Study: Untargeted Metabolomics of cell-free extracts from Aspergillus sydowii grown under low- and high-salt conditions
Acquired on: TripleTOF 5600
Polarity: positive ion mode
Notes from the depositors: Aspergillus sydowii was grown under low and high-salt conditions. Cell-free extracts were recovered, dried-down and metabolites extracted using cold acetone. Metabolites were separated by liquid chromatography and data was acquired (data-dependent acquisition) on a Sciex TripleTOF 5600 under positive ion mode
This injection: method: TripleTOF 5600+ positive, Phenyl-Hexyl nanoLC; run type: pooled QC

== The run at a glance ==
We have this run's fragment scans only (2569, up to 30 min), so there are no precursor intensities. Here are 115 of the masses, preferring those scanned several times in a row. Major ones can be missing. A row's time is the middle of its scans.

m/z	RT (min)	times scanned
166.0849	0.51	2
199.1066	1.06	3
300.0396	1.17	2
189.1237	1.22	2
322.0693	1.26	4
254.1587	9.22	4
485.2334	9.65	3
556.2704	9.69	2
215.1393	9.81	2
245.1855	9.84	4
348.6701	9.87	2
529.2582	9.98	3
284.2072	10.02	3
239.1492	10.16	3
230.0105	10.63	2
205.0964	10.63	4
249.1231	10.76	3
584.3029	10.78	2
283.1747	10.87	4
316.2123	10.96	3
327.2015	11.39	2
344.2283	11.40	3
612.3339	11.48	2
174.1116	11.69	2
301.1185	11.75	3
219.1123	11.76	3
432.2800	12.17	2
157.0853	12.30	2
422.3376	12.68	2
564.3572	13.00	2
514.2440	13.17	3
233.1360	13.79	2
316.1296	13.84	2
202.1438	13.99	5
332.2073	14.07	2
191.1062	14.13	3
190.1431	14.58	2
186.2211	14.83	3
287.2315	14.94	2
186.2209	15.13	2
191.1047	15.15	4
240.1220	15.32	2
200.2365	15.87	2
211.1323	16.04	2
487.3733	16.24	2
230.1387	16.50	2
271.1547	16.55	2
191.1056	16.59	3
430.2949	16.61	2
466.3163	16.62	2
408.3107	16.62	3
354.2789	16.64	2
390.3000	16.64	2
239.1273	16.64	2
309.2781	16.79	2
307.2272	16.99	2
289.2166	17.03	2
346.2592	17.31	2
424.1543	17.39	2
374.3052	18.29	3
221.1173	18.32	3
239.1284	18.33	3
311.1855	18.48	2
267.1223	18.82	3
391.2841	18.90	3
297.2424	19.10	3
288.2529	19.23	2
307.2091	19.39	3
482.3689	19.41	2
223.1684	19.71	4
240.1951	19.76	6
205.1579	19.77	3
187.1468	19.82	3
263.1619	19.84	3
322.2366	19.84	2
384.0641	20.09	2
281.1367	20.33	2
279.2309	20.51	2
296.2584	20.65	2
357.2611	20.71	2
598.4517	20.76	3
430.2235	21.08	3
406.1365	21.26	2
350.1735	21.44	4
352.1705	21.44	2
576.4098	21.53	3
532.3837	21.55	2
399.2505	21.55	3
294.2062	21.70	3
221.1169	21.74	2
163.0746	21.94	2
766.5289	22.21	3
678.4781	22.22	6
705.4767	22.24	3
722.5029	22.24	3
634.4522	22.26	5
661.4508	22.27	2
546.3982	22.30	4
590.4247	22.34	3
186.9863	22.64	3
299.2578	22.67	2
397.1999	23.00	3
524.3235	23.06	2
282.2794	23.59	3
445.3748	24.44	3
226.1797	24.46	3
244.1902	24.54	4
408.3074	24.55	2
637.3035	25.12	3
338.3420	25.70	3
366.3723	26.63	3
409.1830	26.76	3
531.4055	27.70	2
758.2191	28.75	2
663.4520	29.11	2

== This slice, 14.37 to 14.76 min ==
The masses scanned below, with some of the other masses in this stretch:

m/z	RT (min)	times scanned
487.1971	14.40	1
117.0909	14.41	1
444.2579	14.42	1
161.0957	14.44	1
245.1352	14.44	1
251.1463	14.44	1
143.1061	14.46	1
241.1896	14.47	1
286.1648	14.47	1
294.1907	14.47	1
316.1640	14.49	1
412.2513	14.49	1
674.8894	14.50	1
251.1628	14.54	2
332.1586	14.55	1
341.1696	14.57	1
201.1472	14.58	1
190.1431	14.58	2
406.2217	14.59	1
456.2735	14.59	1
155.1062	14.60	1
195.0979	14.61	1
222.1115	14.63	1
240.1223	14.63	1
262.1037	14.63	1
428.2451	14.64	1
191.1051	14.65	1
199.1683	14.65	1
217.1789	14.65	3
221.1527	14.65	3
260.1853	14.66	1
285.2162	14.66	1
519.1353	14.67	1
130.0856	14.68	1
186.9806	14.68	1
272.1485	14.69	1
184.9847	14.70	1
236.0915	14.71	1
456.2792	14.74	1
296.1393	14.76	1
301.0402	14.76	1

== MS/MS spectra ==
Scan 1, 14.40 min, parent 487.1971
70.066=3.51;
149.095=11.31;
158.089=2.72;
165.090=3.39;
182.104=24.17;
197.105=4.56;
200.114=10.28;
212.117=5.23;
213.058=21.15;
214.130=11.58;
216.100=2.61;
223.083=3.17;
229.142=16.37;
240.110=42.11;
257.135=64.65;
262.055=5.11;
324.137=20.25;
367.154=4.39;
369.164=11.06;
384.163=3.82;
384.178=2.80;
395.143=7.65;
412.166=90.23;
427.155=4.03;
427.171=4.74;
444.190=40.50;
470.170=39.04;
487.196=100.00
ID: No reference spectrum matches. No confident formula. Mass differences fit NH3 to 470.170, HNCO to 444.190, C2H5NO2 to 412.166.

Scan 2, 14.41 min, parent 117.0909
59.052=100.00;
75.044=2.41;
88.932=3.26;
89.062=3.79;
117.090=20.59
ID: Ion formula C6H13O2+; adduct and structure open. Some main peaks are unassigned, so the spectrum may be mixed.

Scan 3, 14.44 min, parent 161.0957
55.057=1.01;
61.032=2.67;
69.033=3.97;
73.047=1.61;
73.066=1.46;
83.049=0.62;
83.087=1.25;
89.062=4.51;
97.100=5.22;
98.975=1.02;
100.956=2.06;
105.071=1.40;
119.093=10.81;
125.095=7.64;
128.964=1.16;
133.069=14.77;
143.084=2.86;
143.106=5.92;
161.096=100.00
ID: Ion formula C11H13O+; adduct and structure open. This scan alone may not settle the call.

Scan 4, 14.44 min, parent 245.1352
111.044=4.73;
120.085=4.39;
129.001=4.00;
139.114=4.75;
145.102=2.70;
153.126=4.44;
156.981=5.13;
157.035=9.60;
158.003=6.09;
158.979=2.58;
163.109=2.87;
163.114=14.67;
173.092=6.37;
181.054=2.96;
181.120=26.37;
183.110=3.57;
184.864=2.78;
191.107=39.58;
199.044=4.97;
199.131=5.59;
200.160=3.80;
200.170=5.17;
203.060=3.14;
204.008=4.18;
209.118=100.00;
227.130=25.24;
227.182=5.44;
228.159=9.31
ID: Best ion formula, uncertain: C12H21O5+. This scan alone may not settle the call. Estimated probability 0.71.
Peaks:
  111.044 C6H7O2+
  153.126 C10H17O+ (loss of C2H4O4)
  191.107 C12H15O2+ (loss of 3 H2O)
  209.118 C12H17O3+ (loss of 2 H2O)
  227.130 C12H19O4+ (loss of H2O)

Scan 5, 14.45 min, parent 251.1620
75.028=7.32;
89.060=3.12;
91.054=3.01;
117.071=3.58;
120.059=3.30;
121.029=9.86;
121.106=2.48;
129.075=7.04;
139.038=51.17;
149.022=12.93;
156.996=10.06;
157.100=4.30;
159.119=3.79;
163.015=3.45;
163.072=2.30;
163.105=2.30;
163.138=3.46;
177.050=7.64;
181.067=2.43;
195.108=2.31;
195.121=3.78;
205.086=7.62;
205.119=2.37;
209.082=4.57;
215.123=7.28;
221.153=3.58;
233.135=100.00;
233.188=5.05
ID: Best ion formula, uncertain: C15H23O3+.

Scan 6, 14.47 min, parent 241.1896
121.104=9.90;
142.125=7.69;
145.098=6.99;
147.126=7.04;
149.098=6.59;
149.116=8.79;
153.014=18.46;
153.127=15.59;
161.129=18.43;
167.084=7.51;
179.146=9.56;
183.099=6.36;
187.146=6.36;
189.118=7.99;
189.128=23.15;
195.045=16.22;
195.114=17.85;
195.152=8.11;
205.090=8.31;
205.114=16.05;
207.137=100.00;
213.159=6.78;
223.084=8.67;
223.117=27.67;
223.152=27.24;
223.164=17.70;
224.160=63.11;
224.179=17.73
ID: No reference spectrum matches. No confident formula.

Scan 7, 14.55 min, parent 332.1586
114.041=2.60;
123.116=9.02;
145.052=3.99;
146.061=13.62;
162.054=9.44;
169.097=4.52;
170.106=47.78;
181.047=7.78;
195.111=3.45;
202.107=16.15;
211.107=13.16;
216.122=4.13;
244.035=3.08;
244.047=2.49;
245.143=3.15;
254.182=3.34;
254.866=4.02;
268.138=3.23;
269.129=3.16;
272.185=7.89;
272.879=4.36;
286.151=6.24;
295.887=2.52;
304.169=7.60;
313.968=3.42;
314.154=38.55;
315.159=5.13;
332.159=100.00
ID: C17H22N3O4+; most likely C17H21N3O4 as [M+H]+. No structure assigned. Estimated probability 0.87.
Ranked candidates for C17H21N3O4 [M+H]+:
  CC(C)CC1NC(=O)C2CC3(O)c4ccc(O)cc4NC3N2C1=O (in silico), p=6%
  CC(C)CC1NC(=O)C2CC3(O)c4c(O)cccc4NC3N2C1=O (in silico), p=3%
  CC(C)CC1NC(=O)C2CC3(O)c4ccccc4NC3ON2C1=O (in silico), p=3%
  something else, p=88%
Peaks:
  123.116 C9H15+
  145.052 C6H9O4+
  146.061 C9H8NO+
  162.054 C9H8NO2+
  169.097 C8H13N2O2+
  195.111 C10H15N2O2+
  202.107 C9H16NO4+
  211.107 C10H15N2O3+
  216.122 C10H18NO4+
  269.129 C16H17N2O2+ (loss of CH5NO2)
  304.169 C16H22N3O3+ (loss of CO)
  314.154 C17H20N3O3+ (loss of H2O)
  332.159 C17H22N3O4+ (precursor)

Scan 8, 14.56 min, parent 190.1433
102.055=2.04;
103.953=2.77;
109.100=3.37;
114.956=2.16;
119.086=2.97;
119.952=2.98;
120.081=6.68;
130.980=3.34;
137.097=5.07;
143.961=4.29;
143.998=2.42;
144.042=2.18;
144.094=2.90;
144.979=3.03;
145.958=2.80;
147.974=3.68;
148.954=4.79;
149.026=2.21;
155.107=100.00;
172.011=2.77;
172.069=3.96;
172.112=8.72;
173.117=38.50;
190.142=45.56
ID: Best ion formula, uncertain: C9H20NO3+. This scan alone may not settle the call. Estimated probability 0.73.
Peaks:
  120.081 C8H10N+
  137.097 C9H13O+ (loss of 2 H2O + NH3)
  155.107 C9H15O2+ (loss of H2O + NH3)
  173.117 C9H17O3+ (loss of NH3)
  190.142 C9H20NO3+ (precursor)

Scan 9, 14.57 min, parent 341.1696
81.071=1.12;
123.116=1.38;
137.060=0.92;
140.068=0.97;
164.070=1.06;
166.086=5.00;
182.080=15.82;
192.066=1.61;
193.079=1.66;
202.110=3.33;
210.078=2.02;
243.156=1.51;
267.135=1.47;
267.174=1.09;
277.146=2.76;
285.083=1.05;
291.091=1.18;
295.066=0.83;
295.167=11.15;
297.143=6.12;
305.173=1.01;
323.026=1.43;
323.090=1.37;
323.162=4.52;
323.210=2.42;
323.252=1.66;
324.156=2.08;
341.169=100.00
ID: Ion formula C16H25N2O6+; adduct and structure open. This scan alone may not settle the call. Estimated probability 0.95.
Peaks:
  81.071 C6H9+
  123.116 C9H15+
  137.060 C8H9O2+
  164.070 C9H10NO2+
  166.086 C9H12NO2+
  182.080 C9H12NO3+
  192.066 C10H10NO3+
  193.079 C13H9N2+
  202.110 C9H16NO4+
  210.078 C10H12NO4+
  267.135 C13H19N2O4+ (loss of C3H6O2)
  295.167 C15H23N2O4+ (loss of CH2O2)
  297.143 C14H21N2O5+ (loss of C2H4O)
  323.162 C16H23N2O5+ (loss of H2O)
  341.169 C16H25N2O6+ (precursor)

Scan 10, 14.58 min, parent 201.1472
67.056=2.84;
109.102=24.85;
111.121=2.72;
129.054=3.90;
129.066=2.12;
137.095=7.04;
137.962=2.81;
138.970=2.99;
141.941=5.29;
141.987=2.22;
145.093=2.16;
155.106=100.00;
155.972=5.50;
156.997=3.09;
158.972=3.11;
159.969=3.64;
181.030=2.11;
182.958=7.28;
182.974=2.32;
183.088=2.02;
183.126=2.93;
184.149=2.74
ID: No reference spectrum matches. Ranked ion formulas (unconfirmed): C11H21O3+ 0.37. Mass differences fit C2H6O to 155.106.

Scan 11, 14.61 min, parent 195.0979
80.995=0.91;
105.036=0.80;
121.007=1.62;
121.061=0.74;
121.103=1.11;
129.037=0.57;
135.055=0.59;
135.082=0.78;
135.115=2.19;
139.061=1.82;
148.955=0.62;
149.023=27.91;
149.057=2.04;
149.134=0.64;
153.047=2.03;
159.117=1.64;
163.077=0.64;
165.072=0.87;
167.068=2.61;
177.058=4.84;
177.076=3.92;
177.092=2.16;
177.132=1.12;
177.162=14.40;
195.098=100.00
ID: Ion formula C9H16NaO3+; adduct and structure open. This ion alone may not settle the call.

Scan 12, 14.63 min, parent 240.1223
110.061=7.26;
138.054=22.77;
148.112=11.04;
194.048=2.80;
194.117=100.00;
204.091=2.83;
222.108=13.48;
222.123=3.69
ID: Best ion formula, uncertain: C12H18NO4+. This ion alone may not settle the call. Estimated probability 0.90.
Peaks:
  110.061 C6H8NO+
  148.112 C10H14N+ (loss of C2H4O4)
  194.117 C11H16NO2+ (loss of CH2O2)

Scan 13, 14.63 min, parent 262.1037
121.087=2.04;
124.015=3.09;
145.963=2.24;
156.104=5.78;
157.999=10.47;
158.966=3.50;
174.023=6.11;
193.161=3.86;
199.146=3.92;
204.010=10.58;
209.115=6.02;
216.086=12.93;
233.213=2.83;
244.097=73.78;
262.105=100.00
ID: Best ion formula, uncertain: C12H17NNaO4+. This scan alone may not settle the call. Estimated probability 0.79.
Peaks:
  244.097 C12H15NNaO3+ (loss of H2O)
  262.105 C12H17NNaO4+ (precursor)

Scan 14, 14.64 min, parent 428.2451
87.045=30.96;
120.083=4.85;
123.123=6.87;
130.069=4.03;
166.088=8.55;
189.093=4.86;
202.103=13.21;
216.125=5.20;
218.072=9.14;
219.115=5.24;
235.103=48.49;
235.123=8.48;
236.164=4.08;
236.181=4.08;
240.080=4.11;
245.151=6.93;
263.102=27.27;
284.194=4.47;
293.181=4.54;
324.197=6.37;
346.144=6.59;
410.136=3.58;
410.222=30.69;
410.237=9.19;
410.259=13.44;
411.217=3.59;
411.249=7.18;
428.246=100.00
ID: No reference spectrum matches. No confident formula. Mass differences fit H2O to 410.237. Low-mass fragments fit 87.045 C4H7O2+.

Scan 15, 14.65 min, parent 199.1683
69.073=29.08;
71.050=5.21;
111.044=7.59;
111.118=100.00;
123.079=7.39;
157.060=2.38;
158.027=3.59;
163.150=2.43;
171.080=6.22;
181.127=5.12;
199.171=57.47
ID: Ion formula C12H23O2+; adduct and structure open. This scan alone may not settle the call. Estimated probability 0.93.
Peaks:
  71.050 C4H7O+
  111.118 C8H15+ (loss of C4H8O2)
  199.171 C12H23O2+ (precursor)

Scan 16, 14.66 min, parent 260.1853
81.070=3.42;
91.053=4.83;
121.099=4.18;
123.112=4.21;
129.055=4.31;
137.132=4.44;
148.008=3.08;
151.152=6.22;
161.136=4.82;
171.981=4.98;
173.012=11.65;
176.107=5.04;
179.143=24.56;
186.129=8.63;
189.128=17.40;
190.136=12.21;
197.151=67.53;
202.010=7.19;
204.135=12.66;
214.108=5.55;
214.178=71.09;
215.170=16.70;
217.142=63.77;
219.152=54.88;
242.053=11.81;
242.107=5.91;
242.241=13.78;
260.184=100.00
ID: Best ion formula, uncertain: C13H26NO4+. This scan alone may not settle the call.

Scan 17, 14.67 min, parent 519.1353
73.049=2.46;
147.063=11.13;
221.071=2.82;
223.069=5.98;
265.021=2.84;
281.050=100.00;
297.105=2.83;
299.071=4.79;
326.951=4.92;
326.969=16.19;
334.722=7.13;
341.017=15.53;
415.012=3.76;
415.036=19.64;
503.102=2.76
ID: Likely siloxane background ion. Estimated probability 0.95.

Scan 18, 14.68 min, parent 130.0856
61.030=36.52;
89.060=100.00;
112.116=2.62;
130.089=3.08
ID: Ion formula C6H12NO2+; adduct and structure open. Estimated probability 1.00.
Peaks:
  89.060 C4H9O2+ (loss of C2H3N)

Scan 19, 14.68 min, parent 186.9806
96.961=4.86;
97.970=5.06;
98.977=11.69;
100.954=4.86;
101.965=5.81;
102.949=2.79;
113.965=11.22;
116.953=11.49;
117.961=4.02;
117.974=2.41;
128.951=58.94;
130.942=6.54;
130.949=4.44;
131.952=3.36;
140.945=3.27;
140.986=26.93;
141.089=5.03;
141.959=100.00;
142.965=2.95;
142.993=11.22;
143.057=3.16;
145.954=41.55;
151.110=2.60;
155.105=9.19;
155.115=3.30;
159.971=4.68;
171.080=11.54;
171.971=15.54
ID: Likely inorganic or metal-containing ion. Estimated probability 0.80.

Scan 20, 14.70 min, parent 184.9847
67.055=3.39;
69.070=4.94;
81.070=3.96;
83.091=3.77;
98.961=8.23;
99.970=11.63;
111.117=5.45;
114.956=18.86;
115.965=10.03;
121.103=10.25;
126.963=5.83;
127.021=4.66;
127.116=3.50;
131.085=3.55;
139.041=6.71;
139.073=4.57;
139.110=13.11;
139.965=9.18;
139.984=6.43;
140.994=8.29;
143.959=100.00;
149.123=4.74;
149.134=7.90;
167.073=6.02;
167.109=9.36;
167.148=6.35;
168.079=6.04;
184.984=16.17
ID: Likely inorganic or metal-containing ion. Estimated probability 0.80.

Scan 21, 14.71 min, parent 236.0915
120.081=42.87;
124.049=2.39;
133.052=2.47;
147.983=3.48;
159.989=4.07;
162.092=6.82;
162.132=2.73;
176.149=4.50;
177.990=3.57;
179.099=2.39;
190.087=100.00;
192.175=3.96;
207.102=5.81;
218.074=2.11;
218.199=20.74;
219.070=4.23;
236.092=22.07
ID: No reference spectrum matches. Ranked ion formulas (unconfirmed): C12H14NO4+ 0.94. The first would be C12H13NO4 as [M+H]+. Under C12H14NO4+: peaks explained: 190.087 C11H12NO2+, 162.092 C10H12NO+, 120.081 C8H10N+. Mass differences fit CH2O2 to 190.087.

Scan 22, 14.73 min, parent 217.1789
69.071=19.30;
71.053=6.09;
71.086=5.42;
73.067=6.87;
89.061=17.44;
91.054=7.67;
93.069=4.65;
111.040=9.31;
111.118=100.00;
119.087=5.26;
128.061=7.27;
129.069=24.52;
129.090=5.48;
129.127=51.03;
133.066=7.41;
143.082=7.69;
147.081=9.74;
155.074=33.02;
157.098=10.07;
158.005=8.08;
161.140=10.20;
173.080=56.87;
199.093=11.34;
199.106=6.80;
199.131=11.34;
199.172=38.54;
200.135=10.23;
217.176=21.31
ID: C12H25O3+; most likely C12H24O3 as [M+H]+. No structure assigned. Estimated probability 0.93.
Ranked candidates for C12H24O3 [M+H]+:
  CC(C)C(=O)OCC(C)(C)C(O)C(C)C, p=20%
  3-hydroxy-2,4,4-trimethylpentyl 2-methylpropanoate, CC(C)C(=O)OCC(C)C(O)C(C)(C)C, p=3%
  Propanoic acid, 2-methyl-, 2-ethyl-3-hydroxyhexyl ester, CCCC(O)C(CC)COC(=O)C(C)C, p=3%
  something else, p=74%
Peaks:
  69.071 C5H9+
  71.086 C5H11+
  91.054 C7H7+
  93.069 C7H9+
  111.118 C8H15+
  119.087 C9H11+
  129.090 C7H13O2+ (loss of C5H12O)
  129.127 C8H17O+ (loss of C4H8O2)
  199.172 C12H23O2+ (loss of H2O)

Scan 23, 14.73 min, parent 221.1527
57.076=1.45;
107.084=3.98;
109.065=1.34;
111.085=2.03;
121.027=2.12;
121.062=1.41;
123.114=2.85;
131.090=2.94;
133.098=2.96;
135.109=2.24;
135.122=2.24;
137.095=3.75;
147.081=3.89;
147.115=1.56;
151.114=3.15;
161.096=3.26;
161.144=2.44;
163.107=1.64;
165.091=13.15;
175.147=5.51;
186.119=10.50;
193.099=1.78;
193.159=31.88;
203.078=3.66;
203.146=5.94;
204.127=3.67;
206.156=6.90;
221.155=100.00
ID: Ion formula C14H21O2+; adduct and structure open. Estimated probability 0.97.
Peaks:
  107.084 C8H11+
  109.065 C7H9O+
  121.027 C7H5O2+
  137.095 C9H13O+ (loss of C5H8O)
  147.081 C10H11O+ (loss of C4H10O)
  161.096 C11H13O+ (loss of C3H8O)
  165.091 C10H13O2+ (loss of C4H8)
  193.159 C13H21O+ (loss of CO)
  221.155 C14H21O2+ (precursor)

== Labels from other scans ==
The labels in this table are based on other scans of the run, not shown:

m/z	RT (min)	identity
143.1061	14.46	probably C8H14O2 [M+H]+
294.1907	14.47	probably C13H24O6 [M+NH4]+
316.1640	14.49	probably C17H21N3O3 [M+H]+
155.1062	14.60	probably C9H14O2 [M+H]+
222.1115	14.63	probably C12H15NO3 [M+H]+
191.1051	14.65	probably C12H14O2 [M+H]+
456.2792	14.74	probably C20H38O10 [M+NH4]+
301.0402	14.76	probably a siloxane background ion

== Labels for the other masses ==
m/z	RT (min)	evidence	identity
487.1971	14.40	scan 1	unknown
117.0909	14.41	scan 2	probably C6H13O2+ (the spectrum may be mixed)
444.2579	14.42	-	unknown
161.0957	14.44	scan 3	probably C11H13O+
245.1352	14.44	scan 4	tentatively C12H21O5+
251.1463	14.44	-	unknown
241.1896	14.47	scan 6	unknown
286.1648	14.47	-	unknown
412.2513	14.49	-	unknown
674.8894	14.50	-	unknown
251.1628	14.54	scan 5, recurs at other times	tentatively C15H23O3+ (perhaps background, or a peak's tail)
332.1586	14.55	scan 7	probably C17H21N3O4 [M+H]+
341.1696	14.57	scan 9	probably C16H25N2O6+
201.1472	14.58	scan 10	unknown
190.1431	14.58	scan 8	tentatively C9H20NO3+
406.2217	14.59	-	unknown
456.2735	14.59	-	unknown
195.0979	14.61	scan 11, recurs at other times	probably C9H16NaO3+ (perhaps background, or a peak's tail)
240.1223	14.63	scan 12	tentatively C12H18NO4+
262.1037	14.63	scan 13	tentatively C12H17NNaO4+
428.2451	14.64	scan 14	unknown
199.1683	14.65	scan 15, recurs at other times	probably C12H23O2+ (perhaps background, or a peak's tail)
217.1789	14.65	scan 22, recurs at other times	probably C12H24O3 [M+H]+ (perhaps background, or a peak's tail)
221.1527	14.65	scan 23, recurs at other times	C14H21O2+ (perhaps background, or a peak's tail)
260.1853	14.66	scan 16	tentatively C13H26NO4+
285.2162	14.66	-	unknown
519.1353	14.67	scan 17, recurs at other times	probably a siloxane background ion (perhaps background, or a peak's tail)
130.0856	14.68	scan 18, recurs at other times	C6H12NO2+ (perhaps background, or a peak's tail)
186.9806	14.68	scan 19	probably an inorganic or metal-containing ion
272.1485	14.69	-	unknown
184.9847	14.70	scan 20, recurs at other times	probably an inorganic or metal-containing ion (perhaps background, or a peak's tail)
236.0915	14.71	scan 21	unknown
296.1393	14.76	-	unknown